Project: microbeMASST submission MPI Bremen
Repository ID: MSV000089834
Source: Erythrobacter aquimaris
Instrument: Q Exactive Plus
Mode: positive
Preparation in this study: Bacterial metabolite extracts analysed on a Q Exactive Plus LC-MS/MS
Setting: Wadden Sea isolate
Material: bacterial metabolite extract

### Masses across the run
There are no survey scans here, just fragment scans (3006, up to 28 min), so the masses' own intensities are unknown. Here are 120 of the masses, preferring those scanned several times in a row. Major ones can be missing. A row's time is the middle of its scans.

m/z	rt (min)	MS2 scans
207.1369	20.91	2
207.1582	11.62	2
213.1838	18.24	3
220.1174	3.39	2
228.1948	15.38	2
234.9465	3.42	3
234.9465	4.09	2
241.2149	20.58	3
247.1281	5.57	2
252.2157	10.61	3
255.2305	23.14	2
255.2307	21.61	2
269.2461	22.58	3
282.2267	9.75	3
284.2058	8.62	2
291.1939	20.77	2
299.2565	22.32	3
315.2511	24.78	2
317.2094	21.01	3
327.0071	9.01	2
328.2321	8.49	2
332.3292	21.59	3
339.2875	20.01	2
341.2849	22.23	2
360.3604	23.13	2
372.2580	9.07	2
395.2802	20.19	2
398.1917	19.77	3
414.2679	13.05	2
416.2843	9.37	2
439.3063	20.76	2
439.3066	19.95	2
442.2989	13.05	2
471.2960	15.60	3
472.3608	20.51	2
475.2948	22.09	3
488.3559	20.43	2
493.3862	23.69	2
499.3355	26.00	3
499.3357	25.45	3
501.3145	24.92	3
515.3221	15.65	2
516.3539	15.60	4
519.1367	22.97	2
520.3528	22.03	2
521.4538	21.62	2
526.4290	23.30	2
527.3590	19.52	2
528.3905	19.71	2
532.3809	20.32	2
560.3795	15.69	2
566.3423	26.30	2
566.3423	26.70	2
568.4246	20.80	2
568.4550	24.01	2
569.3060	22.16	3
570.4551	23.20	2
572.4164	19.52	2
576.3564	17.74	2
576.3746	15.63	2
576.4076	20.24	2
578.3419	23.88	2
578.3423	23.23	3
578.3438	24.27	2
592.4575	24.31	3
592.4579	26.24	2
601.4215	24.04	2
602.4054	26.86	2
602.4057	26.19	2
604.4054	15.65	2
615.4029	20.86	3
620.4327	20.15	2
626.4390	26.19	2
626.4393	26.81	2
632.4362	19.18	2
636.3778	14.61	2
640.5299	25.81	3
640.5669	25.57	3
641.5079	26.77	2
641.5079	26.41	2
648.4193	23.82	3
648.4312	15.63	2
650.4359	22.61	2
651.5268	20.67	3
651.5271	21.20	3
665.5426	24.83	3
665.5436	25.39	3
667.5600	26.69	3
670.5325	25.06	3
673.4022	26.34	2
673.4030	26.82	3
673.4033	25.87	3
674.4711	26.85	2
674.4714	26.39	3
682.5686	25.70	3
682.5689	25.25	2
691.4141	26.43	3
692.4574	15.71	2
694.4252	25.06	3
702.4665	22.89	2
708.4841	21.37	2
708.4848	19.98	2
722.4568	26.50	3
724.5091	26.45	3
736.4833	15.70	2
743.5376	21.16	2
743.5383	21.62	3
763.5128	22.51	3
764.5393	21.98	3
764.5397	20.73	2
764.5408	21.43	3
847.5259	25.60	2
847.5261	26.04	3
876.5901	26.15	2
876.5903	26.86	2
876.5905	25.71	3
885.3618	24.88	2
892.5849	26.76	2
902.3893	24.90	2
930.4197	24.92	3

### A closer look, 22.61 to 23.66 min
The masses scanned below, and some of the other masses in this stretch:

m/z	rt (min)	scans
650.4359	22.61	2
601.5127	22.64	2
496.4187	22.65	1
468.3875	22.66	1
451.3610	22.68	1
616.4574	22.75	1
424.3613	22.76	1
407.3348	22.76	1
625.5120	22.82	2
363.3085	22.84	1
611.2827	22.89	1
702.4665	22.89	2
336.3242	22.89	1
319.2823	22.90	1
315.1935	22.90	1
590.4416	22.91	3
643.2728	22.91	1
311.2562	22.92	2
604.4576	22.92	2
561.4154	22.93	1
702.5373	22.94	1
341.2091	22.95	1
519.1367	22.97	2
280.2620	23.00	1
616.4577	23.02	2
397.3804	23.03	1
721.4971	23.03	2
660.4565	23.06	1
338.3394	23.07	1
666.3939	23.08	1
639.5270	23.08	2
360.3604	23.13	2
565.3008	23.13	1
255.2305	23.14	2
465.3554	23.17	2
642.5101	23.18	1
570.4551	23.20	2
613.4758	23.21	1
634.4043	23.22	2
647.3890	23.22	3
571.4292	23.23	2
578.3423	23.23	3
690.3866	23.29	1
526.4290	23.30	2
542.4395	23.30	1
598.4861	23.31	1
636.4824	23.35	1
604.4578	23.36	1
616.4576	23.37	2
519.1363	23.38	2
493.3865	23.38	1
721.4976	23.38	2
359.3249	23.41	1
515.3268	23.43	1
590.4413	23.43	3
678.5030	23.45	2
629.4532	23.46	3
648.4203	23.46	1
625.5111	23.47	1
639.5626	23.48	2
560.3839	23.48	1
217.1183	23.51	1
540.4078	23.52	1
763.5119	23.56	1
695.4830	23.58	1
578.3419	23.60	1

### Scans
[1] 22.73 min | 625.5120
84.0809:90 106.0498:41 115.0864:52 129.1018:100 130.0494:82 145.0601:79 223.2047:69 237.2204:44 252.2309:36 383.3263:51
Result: C36H69N2O6+; most likely C36H68N2O6 as [M+H]+. No structure assigned.
Peak formulas, by exact mass: 84.0809 C5H10N+ | 106.0498 C3H8NO3+ | 115.0864 C5H11N2O+ | 129.1018 C6H13N2O+ | 130.0494 C5H8NO3+ | 145.0601 C5H9N2O3+ | 223.2047 C15H27O+ | 237.2204 C16H29O+ | 252.2309 C16H30NO+ | 383.3263 C22H43N2O3+

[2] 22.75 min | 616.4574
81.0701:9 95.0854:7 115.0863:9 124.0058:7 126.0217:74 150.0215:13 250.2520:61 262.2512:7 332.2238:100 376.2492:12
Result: Ion formula probably C34H66NO6S+.
Chance of each structure for C34H65NO6S [M+H]+: CC(C)CCCCCCCCCC=CC(O)C(CS(=O)(=O)O)NC(=O)CC(=O)CCCCCCCCCCCC(C)C (in silico), p=0.13 | something else, p=0.87
Peak formulas, by exact mass: 81.0701 C6H9+ | 95.0854 C7H11+ | 124.0058 C2H6NO3S+ | 126.0217 C2H8NO3S+ | 150.0215 C4H8NO3S+ | 250.2520 C17H32N+ | 332.2238 C17H34NO3S+ | 376.2492 C19H38NO4S+

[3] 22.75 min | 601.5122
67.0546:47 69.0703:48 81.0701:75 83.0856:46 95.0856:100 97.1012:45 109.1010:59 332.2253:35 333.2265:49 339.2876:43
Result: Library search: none. Tentative formulas, best first: C34H69N2O6+, score 0.61. If C34H69N2O6+: fragment formulas: 339.2876 C21H39O3+, 333.2265 C17H33O6+, 109.1010 C8H13+, 97.1012 C7H13+, 95.0856 C7H11+, 83.0856 C6H11+, 81.0701 C6H9+, 69.0703 C5H9+, 67.0546 C5H7+.

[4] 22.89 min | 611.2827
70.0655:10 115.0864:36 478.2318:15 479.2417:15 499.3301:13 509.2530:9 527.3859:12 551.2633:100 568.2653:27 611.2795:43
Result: Ion formula probably C35H39N4O6+. Likely class: Tetrapyrroles and derivatives.
Chance of each structure for C35H38N4O6 [M+H]+: CCC1=C(C)C2=Cc3[nH]c(C=c4[nH]c5c(c4CCC(=O)O)CCCC4=C(CC)C(=O)N=C4C=5)c(CCC(=O)O)c3CCN2C1=O, p=0.05 | CCC1=C2CCCc3c(CCC(=O)O)c(=Cc4[nH]c5c(c4CCC(=O)O)CCCC4=C(CC)C(=O)NC4=C5)[nH]c3=CC2=NC1=O, p=0.05 | CCC1=C2CCn3c(c(C)c(CCC(=O)O)c3=Cc3[nH]c4c(c3CCC(=O)O)CCCC3=C(CC)C(=O)NC3=C4)=CC2=NC1=O, p=0.04 | something else, p=0.86
Peak formulas, by exact mass: 70.0655 C4H8N+ | 115.0864 C5H11N2O+ | 478.2318 C27H32N3O5+ | 509.2530 C31H33N4O3+ | 551.2633 C33H35N4O4+ (loss of C2H4O2) | 568.2653 C33H36N4O5+• | 611.2795 C35H39N4O6+ precursor

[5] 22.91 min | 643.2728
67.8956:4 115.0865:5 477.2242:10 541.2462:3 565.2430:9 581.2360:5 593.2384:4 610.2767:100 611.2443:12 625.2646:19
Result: Ion formula probably C35H39N4O8+.

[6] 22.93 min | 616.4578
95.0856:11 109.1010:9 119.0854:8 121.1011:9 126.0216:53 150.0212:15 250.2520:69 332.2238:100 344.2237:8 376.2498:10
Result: Ion formula probably C34H66NO6S+.
Chance of each structure for C34H65NO6S [M+H]+: CC(C)CCCCCCCCCC=CC(O)C(CS(=O)(=O)O)NC(=O)CC(=O)CCCCCCCCCCCC(C)C (in silico), p=0.13 | something else, p=0.87
Peak formulas, by exact mass: 95.0856 C7H11+ | 109.1010 C8H13+ | 119.0854 C9H11+ | 121.1011 C9H13+ | 126.0216 C2H8NO3S+ | 150.0212 C4H8NO3S+ | 250.2520 C17H32N+ | 332.2238 C17H34NO3S+ | 344.2237 C18H34NO3S+ | 376.2498 C19H38NO4S+

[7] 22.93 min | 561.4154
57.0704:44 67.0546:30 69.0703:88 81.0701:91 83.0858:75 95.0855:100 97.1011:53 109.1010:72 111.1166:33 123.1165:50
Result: Ion formula probably C31H61O6S+. Another ion of the same compound would help confirm this.
Peak formulas, by exact mass: 57.0704 C4H9+ | 67.0546 C5H7+ | 69.0703 C5H9+ | 81.0701 C6H9+ | 83.0858 C6H11+ | 95.0855 C7H11+ | 97.1011 C7H13+ | 109.1010 C8H13+ | 111.1166 C8H15+ | 123.1165 C9H15+

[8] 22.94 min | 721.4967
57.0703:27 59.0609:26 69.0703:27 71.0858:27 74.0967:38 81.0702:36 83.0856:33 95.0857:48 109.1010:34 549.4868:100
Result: C38H74O10P+; most likely C38H73O10P as [M+H]+. No structure assigned. Likely class: Glycerophospholipids.
Peak formulas, by exact mass: 57.0703 C4H9+ | 69.0703 C5H9+ | 71.0858 C5H11+ | 81.0702 C6H9+ | 83.0856 C6H11+ | 95.0857 C7H11+ | 109.1010 C8H13+ | 549.4868 C35H65O4+

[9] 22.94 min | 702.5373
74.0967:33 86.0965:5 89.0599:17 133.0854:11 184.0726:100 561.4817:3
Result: Level 4: C39H77NO7P+.
Peak formulas, by exact mass: 74.0967 C4H12N+ | 86.0965 C5H12N+ | 184.0726 C5H15NO4P+

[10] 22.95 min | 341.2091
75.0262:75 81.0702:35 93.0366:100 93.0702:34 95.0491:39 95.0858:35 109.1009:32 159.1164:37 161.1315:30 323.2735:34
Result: Ion formula probably C22H29O3+.
Peak formulas, by exact mass: 81.0702 C6H9+ | 93.0702 C7H9+ | 95.0491 C6H7O+ | 95.0858 C7H11+ | 109.1009 C8H13+ | 159.1164 C12H15+ | 161.1315 C12H17+

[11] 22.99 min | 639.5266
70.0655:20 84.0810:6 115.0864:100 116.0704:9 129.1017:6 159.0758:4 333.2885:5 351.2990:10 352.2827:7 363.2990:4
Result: C37H71N2O6+; most likely C37H70N2O6 as [M+H]+. No structure assigned. Likely class: Carboxylic acids and derivatives.
Peak formulas, by exact mass: 70.0655 C4H8N+ | 84.0810 C5H10N+ | 115.0864 C5H11N2O+ | 116.0704 C5H10NO2+ | 129.1017 C6H13N2O+ | 333.2885 C21H37N2O+ | 351.2990 C21H39N2O2+ | 352.2827 C21H38NO3+ | 363.2990 C22H39N2O2+

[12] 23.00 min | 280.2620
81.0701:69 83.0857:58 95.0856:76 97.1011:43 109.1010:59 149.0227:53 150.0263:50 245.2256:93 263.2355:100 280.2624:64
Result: The ion is C18H34NO+. Possibly formed in the source.
Peak formulas, by exact mass: 81.0701 C6H9+ | 83.0857 C6H11+ | 95.0856 C7H11+ | 97.1011 C7H13+ | 109.1010 C8H13+ | 245.2256 C18H29+ (loss of H2O + NH3) | 263.2355 C18H31O+ (loss of NH3) | 280.2624 C18H34NO+ precursor

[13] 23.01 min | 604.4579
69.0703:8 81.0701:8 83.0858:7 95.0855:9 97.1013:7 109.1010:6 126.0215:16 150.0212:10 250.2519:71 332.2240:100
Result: C33H66NO6S+; most likely C33H65NO6S as [M+H]+. No structure assigned.
Chance of each structure for C33H65NO6S [M+H]+: CC(C)CCCCCCCCCC=CC(O)C(CS(=O)(=O)O)NC(=O)C(O)CCCCCCCCCCCC(C)C (in silico), p=0.16 | something else, p=0.84
Peak formulas, by exact mass: 69.0703 C5H9+ | 81.0701 C6H9+ | 83.0858 C6H11+ | 95.0855 C7H11+ | 97.1013 C7H13+ | 109.1010 C8H13+ | 126.0215 C2H8NO3S+ | 150.0212 C4H8NO3S+ | 250.2519 C17H32N+ | 332.2240 C17H34NO3S+

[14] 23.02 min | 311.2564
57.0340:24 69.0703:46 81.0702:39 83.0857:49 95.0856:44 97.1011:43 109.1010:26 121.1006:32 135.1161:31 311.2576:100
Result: The ion is C19H35O3+. Likely class: Glycerolipids. Possibly formed in the source.
Peak formulas, by exact mass: 57.0340 C3H5O+ | 69.0703 C5H9+ | 81.0702 C6H9+ | 83.0857 C6H11+ | 95.0856 C7H11+ | 97.1011 C7H13+ | 109.1010 C8H13+ | 121.1006 C9H13+ | 135.1161 C10H15+ | 311.2576 C19H35O3+ precursor

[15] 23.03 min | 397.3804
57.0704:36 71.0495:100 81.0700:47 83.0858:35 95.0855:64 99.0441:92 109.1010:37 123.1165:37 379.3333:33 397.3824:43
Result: The ion is C29H49+. Likely class: Steroids and steroid derivatives. This scan alone may not settle the call.
Peak formulas, by exact mass: 57.0704 C4H9+ | 81.0700 C6H9+ | 83.0858 C6H11+ | 95.0855 C7H11+ | 109.1010 C8H13+ | 123.1165 C9H15+ | 397.3824 C29H49+ precursor

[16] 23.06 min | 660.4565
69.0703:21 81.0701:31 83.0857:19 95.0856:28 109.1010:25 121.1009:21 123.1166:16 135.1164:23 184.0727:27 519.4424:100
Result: The ion is C35H67NO8P+. Likely class: Glycerophospholipids.
Peak formulas, by exact mass: 69.0703 C5H9+ | 81.0701 C6H9+ | 83.0857 C6H11+ | 95.0856 C7H11+ | 109.1010 C8H13+ | 121.1009 C9H13+ | 123.1166 C9H15+ | 135.1164 C10H15+ | 184.0727 C5H15NO4P+

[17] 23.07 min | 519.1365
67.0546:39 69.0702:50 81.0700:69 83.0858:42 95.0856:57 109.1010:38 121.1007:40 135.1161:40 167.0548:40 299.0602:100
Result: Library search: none. Formula: undetermined. Small ions: 135.1161 C10H15+, 121.1007 C9H13+, 109.1010 C8H13+, 95.0856 C7H11+, 83.0858 C6H11+, 81.0700 C6H9+, 69.0702 C5H9+, 67.0546 C5H7+.

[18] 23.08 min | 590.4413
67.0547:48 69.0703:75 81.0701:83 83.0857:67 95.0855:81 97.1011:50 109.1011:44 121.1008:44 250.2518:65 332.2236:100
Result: C32H64NO6S+; most likely C32H63NO6S as [M+H]+. No structure assigned.
Peak formulas, by exact mass: 67.0547 C5H7+ | 69.0703 C5H9+ | 81.0701 C6H9+ | 83.0857 C6H11+ | 95.0855 C7H11+ | 97.1011 C7H13+ | 109.1011 C8H13+ | 121.1008 C9H13+ | 250.2518 C17H32N+ | 332.2236 C17H34NO3S+

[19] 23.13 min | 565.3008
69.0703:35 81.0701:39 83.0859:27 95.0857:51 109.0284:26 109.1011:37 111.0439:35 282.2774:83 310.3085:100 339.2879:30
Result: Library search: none. Formula: undetermined. Small ions: 111.0439 C6H7O2+, 109.1011 C8H13+, 109.0284 C6H5O2+, 95.0857 C7H11+, 83.0859 C6H11+, 81.0701 C6H9+, 69.0703 C5H9+.

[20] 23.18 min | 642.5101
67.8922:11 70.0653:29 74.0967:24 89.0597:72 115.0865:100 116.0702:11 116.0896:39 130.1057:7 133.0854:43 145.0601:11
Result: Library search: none. Formula: undetermined. Small ions: 145.0601 C5H9N2O3+, 116.0702 C5H10NO2+, 115.0865 C5H11N2O+, 89.0597 C4H9O2+, 74.0967 C4H12N+, 70.0653 C4H8N+. Commonly read as 89.0597 (polyethylene glycol unit), 70.0653 (proline immonium), though other structures fit.

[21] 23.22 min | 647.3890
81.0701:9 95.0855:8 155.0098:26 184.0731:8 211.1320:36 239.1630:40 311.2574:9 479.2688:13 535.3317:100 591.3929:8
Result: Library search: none. Formula: undetermined. Small ions: 95.0855 C7H11+, 81.0701 C6H9+.

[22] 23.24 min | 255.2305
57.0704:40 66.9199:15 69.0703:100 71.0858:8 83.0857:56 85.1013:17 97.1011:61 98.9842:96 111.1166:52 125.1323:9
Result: The ion is C16H31O2+. Likely class: Fatty Acyls.
Peak formulas, by exact mass: 57.0704 C4H9+ | 69.0703 C5H9+ | 71.0858 C5H11+ | 83.0857 C6H11+ | 85.1013 C6H13+ | 97.1011 C7H13+ | 111.1166 C8H15+ | 125.1323 C9H17+

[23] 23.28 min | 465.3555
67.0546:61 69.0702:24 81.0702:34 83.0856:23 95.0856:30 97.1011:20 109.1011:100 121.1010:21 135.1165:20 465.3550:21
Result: Ion formula probably C28H49O5+. Possibly formed in the source.
Peak formulas, by exact mass: 67.0546 C5H7+ | 69.0702 C5H9+ | 81.0702 C6H9+ | 83.0856 C6H11+ | 95.0856 C7H11+ | 97.1011 C7H13+ | 109.1011 C8H13+ | 121.1010 C9H13+ | 135.1165 C10H15+ | 465.3550 C28H49O5+ precursor

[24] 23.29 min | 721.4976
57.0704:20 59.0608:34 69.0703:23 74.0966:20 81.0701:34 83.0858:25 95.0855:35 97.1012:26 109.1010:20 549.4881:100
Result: C38H74O10P+; most likely C38H73O10P as [M+H]+. No structure assigned.
Peak formulas, by exact mass: 57.0704 C4H9+ | 69.0703 C5H9+ | 81.0701 C6H9+ | 83.0858 C6H11+ | 95.0855 C7H11+ | 97.1012 C7H13+ | 109.1010 C8H13+ | 549.4881 C35H65O4+

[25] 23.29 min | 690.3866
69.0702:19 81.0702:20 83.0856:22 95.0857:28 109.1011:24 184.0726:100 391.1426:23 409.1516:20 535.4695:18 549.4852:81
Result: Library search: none. Formula: undetermined. Small ions: 109.1011 C8H13+, 95.0857 C7H11+, 83.0856 C6H11+, 81.0702 C6H9+, 69.0702 C5H9+.

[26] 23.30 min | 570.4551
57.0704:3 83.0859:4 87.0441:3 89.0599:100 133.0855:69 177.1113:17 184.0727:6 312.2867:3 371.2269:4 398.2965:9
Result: C29H64NO9+; most likely C29H60O9 as [M+NH4]+. No structure assigned. Likely class: Organooxygen compounds.
Chance of each structure for C29H60O9 [M+NH4]+: CCCCCCCCCCCC(C)OCCOCCOCCOCCOCCOCCOCCOCCO, p=0.26 | CCCCCCCCCCCCCOCCOCCOCCOCCOCCOCCOCCOCCO, p=0.14 | CCCCCCCCCCC(CC)OCCOCCOCCOCCOCCOCCOCCOCCO (in silico), p=0.04 | CCCCCCC(CCCCCC)OCCOCCOCCOCCOCCOCCOCCOCCO (in silico), p=0.03 | something else, p=0.53
Peak formulas, by exact mass: 89.0599 C4H9O2+ | 133.0855 C6H13O3+ | 177.1113 C8H17O4+

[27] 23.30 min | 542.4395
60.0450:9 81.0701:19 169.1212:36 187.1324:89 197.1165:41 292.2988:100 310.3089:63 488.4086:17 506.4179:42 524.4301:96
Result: Ion formula probably C31H60NO6+.
Peak formulas, by exact mass: 60.0450 C2H6NO+ | 81.0701 C6H9+ | 169.1212 C10H17O2+ | 187.1324 C10H19O3+ | 197.1165 C11H17O3+ | 292.2988 C20H38N+ | 310.3089 C20H40NO+ | 488.4086 C31H54NO3+ (loss of 3 H2O) | 506.4179 C31H56NO4+ (loss of 2 H2O) | 524.4301 C31H58NO5+ (loss of H2O)

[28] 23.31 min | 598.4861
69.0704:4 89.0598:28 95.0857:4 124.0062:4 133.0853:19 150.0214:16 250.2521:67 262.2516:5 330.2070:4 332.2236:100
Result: Ion formula probably C31H68NO9+. Some main peaks are unassigned, so the spectrum may be mixed.

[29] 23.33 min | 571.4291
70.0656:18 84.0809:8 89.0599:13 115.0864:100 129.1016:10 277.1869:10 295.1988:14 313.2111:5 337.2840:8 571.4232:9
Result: C31H59N2O7+; most likely C31H58N2O7 as [M+H]+. No structure assigned. Likely class: Carboxylic acids and derivatives.
Peak formulas, by exact mass: 70.0656 C4H8N+ | 84.0809 C5H10N+ | 115.0864 C5H11N2O+ | 129.1016 C6H13N2O+ | 313.2111 C16H29N2O4+ | 337.2840 C20H37N2O2+

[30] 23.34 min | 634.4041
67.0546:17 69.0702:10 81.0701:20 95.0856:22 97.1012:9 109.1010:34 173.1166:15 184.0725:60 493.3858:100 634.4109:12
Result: The ion is C32H61NO9P+. Likely class: Glycerophospholipids.
Peak formulas, by exact mass: 67.0546 C5H7+ | 69.0702 C5H9+ | 81.0701 C6H9+ | 95.0856 C7H11+ | 97.1012 C7H13+ | 109.1010 C8H13+ | 173.1166 C9H17O3+ | 184.0725 C5H15NO4P+ | 493.3858 C30H53O5+ | 634.4109 C32H61NO9P+ precursor

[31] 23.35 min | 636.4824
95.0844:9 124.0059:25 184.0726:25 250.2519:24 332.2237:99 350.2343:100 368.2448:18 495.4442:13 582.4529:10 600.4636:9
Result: Ion formula probably C34H70NO7S+.
Peak formulas, by exact mass: 95.0844 C7H11+ | 124.0059 C2H6NO3S+ | 250.2519 C17H32N+ | 332.2237 C17H34NO3S+ | 350.2343 C17H36NO4S+ | 368.2448 C17H38NO5S+ | 582.4529 C34H64NO4S+ (loss of 3 H2O) | 600.4636 C34H66NO5S+ (loss of 2 H2O)

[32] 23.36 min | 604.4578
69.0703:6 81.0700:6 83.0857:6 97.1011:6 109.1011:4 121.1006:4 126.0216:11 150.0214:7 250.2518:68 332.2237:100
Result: C33H66NO6S+; most likely C33H65NO6S as [M+H]+. No structure assigned.
Chance of each structure for C33H65NO6S [M+H]+: CC(C)CCCCCCCCCC=CC(O)C(CS(=O)(=O)O)NC(=O)C(O)CCCCCCCCCCCC(C)C (in silico), p=0.16 | something else, p=0.84
Peak formulas, by exact mass: 69.0703 C5H9+ | 81.0700 C6H9+ | 83.0857 C6H11+ | 97.1011 C7H13+ | 109.1011 C8H13+ | 121.1006 C9H13+ | 126.0216 C2H8NO3S+ | 150.0214 C4H8NO3S+ | 250.2518 C17H32N+ | 332.2237 C17H34NO3S+

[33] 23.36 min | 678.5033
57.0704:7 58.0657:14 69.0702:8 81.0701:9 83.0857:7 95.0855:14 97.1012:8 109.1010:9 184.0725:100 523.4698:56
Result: phosphatidylcholine; PC 28:0; C36H72NO8P; [M+H]+.
Peak formulas, by exact mass: 57.0704 C4H9+ | 58.0657 C3H8N+ | 69.0702 C5H9+ | 81.0701 C6H9+ | 83.0857 C6H11+ | 95.0855 C7H11+ | 97.1012 C7H13+ | 109.1010 C8H13+ | 184.0725 C5H15NO4P+ | 523.4698 C33H63O4+

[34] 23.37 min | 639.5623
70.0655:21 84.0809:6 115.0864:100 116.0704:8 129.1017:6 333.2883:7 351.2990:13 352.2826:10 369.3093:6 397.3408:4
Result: C38H75N2O5+; most likely C38H74N2O5 as [M+H]+. No structure assigned. Likely class: Carboxylic acids and derivatives.
Chance of each structure for C38H74N2O5 [M+H]+: CCCCCCCCCCCCCCCCC(=O)OC(CCCCCCCCCCCCC)CC(=O)NC(CCCN)C(=O)O (in silico), p=0.08 | CCCCCCCCCCCCCCCCC(=O)OC(CCCCCCCC)CCCCCCC(=O)NC(CCCN)C(=O)O, p=0.03 | CC(C)CCCCCCCCCCCCCC(=O)OC(CCCCCCCCCCC(C)C)CC(=O)NC(CCCN)C(=O)O (in silico), p=0.03 | something else, p=0.86
Peak formulas, by exact mass: 70.0655 C4H8N+ | 84.0809 C5H10N+ | 115.0864 C5H11N2O+ | 116.0704 C5H10NO2+ | 129.1017 C6H13N2O+ | 333.2883 C21H37N2O+ | 351.2990 C21H39N2O2+ | 352.2826 C21H38NO3+ | 369.3093 C21H41N2O3+ | 397.3408 C23H45N2O3+

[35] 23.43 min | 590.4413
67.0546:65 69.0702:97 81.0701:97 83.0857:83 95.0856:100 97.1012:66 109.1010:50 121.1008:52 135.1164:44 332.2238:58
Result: C32H64NO6S+; most likely C32H63NO6S as [M+H]+. No structure assigned.
Peak formulas, by exact mass: 67.0546 C5H7+ | 69.0702 C5H9+ | 81.0701 C6H9+ | 83.0857 C6H11+ | 95.0856 C7H11+ | 97.1012 C7H13+ | 109.1010 C8H13+ | 121.1008 C9H13+ | 135.1164 C10H15+ | 332.2238 C17H34NO3S+

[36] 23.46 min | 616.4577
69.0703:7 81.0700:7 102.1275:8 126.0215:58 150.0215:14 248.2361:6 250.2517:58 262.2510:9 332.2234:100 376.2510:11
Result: Ion formula probably C34H66NO6S+.
Chance of each structure for C34H65NO6S [M+H]+: CC(C)CCCCCCCCCC=CC(O)C(CS(=O)(=O)O)NC(=O)CC(=O)CCCCCCCCCCCC(C)C (in silico), p=0.13 | something else, p=0.87
Peak formulas, by exact mass: 69.0703 C5H9+ | 81.0700 C6H9+ | 102.1275 C6H16N+ | 126.0215 C2H8NO3S+ | 150.0215 C4H8NO3S+ | 248.2361 C17H30N+ | 250.2517 C17H32N+ | 332.2234 C17H34NO3S+ | 376.2510 C19H38NO4S+

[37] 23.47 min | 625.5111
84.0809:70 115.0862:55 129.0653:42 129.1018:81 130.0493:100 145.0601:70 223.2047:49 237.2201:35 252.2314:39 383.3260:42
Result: C36H69N2O6+; most likely C36H68N2O6 as [M+H]+. No structure assigned.
Peak formulas, by exact mass: 84.0809 C5H10N+ | 115.0862 C5H11N2O+ | 129.0653 C5H9N2O2+ | 129.1018 C6H13N2O+ | 130.0493 C5H8NO3+ | 145.0601 C5H9N2O3+ | 223.2047 C15H27O+ | 237.2201 C16H29O+ | 252.2314 C16H30NO+ | 383.3260 C22H43N2O3+

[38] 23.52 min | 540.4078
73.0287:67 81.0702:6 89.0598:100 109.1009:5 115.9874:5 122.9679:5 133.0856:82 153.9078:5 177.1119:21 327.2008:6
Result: C27H58NO9+; most likely C27H54O9 as [M+NH4]+. No structure assigned.
Chance of each structure for C27H54O9 [M+NH4]+: CCCCCCCCCCCCC(=O)OCCOCCOCCOCCOCCOCCOCCO (in silico), p=0.13 | something else, p=0.87
Peak formulas, by exact mass: 73.0287 C3H5O2+ | 81.0702 C6H9+ | 89.0598 C4H9O2+ | 109.1009 C8H13+ | 133.0856 C6H13O3+ | 177.1119 C8H17O4+ | 327.2008 C14H31O8+

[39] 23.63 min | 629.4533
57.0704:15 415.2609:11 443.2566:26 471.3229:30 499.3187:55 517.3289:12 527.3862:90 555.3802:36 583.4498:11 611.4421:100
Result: Best formula C42H60O4 as [M+H]+; not identified further.
Peak formulas, by exact mass: 57.0704 C4H9+ | 415.2609 C29H35O2+ | 443.2566 C30H35O3+ | 471.3229 C33H43O2+ | 499.3187 C34H43O3+ | 517.3289 C34H45O4+ | 527.3862 C37H51O2+ | 555.3802 C38H51O3+ (loss of C4H10O) | 583.4498 C41H59O2+ (loss of CH2O2) | 611.4421 C42H59O3+ (loss of H2O)

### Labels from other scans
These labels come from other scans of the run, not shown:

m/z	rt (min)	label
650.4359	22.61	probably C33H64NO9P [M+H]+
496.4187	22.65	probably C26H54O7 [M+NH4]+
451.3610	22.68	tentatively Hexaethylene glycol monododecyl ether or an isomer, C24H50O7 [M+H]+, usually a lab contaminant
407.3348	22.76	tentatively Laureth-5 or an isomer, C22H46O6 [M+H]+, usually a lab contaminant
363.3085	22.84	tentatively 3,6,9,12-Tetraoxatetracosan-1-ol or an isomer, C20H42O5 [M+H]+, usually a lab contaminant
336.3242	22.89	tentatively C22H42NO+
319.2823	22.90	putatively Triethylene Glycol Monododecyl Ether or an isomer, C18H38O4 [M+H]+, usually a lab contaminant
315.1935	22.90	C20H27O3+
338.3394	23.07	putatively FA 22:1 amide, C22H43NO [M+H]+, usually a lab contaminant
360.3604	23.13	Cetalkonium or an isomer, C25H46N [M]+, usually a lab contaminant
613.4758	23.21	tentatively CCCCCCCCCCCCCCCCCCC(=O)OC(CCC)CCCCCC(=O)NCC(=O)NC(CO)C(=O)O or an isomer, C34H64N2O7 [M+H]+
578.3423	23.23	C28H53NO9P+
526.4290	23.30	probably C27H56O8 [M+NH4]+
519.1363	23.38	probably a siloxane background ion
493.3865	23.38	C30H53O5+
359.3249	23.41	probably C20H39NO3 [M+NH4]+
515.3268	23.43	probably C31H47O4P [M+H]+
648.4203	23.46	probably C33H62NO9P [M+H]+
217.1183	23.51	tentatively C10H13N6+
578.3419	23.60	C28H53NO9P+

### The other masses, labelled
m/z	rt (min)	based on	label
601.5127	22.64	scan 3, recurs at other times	unassigned (perhaps background, or a peak's tail)
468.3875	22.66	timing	probably [M+NH4]+ of the molecule that gives 451.3610 (tentatively Hexaethylene glycol monododecyl ether or an isomer), usually a lab contaminant
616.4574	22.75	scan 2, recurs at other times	tentatively C34H66NO6S+ (perhaps background, or a peak's tail)
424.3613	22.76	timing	probably [M+NH4]+ of the molecule that gives 407.3348 (tentatively Laureth-5 or an isomer), usually a lab contaminant
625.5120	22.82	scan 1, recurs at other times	probably C36H68N2O6 [M+H]+ (perhaps background, or a peak's tail)
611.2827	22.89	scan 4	tentatively C35H39N4O6+
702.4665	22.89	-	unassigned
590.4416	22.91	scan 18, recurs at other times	probably C32H63NO6S [M+H]+ (perhaps background, or a peak's tail)
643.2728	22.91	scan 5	tentatively C35H39N4O8+
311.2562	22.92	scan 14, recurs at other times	C19H35O3+ (perhaps background, or a peak's tail)
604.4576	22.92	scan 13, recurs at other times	probably C33H65NO6S [M+H]+ (perhaps background, or a peak's tail)
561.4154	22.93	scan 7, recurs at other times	tentatively C31H61O6S+ (perhaps background, or a peak's tail)
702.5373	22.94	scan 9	C39H77NO7P+
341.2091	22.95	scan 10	tentatively C22H29O3+
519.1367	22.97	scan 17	unassigned
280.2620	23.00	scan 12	C18H34NO+
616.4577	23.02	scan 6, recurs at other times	tentatively C34H66NO6S+ (perhaps background, or a peak's tail)
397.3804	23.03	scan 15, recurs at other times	probably C29H49+ (perhaps background, or a peak's tail)
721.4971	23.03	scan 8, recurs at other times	probably C38H73O10P [M+H]+ (perhaps background, or a peak's tail)
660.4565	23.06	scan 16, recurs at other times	C35H67NO8P+ (perhaps background, or a peak's tail)
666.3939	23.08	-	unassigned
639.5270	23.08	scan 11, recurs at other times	probably C37H70N2O6 [M+H]+ (perhaps background, or a peak's tail)
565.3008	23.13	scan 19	unassigned
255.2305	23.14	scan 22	C16H31O2+
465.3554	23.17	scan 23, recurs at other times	tentatively C28H49O5+ (perhaps background, or a peak's tail)
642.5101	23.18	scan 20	unassigned
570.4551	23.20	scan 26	probably C29H60O9 [M+NH4]+
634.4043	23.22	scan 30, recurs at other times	C32H61NO9P+ (perhaps background, or a peak's tail)
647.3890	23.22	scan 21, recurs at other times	unassigned (perhaps background, or a peak's tail)
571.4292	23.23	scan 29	probably C31H58N2O7 [M+H]+
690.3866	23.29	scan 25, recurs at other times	unassigned (perhaps background, or a peak's tail)
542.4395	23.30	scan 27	tentatively C31H60NO6+
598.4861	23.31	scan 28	tentatively C31H68NO9+ (the spectrum may be mixed)
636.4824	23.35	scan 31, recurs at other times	tentatively C34H70NO7S+ (perhaps background, or a peak's tail)
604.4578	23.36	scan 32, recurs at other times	probably C33H65NO6S [M+H]+ (perhaps background, or a peak's tail)
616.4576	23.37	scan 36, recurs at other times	tentatively C34H66NO6S+ (perhaps background, or a peak's tail)
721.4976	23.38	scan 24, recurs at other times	probably C38H73O10P [M+H]+ (perhaps background, or a peak's tail)
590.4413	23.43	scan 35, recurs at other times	probably C32H63NO6S [M+H]+ (perhaps background, or a peak's tail)
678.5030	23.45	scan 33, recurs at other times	PC 28:0, C36H72NO8P [M+H]+ (perhaps background, or a peak's tail)
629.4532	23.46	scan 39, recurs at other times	probably C42H60O4 [M+H]+ (perhaps background, or a peak's tail)
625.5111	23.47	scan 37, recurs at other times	probably C36H68N2O6 [M+H]+ (perhaps background, or a peak's tail)
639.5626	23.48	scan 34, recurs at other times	probably C38H74N2O5 [M+H]+ (perhaps background, or a peak's tail)
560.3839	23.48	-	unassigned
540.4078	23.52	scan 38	probably C27H54O9 [M+NH4]+
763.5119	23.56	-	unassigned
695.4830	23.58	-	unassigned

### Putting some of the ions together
- At 22.68 min, 2 masses probably come from one molecule, tentatively Hexaethylene glycol monododecyl ether or an isomer (C24H50O7), usually a lab contaminant: 451.3610 [M+H]+ and 468.3875 [M+NH4]+.
- At 22.76 min, 2 masses probably come from one molecule, tentatively Laureth-5 or an isomer (C22H46O6), usually a lab contaminant: 407.3348 [M+H]+ and 424.3613 [M+NH4]+.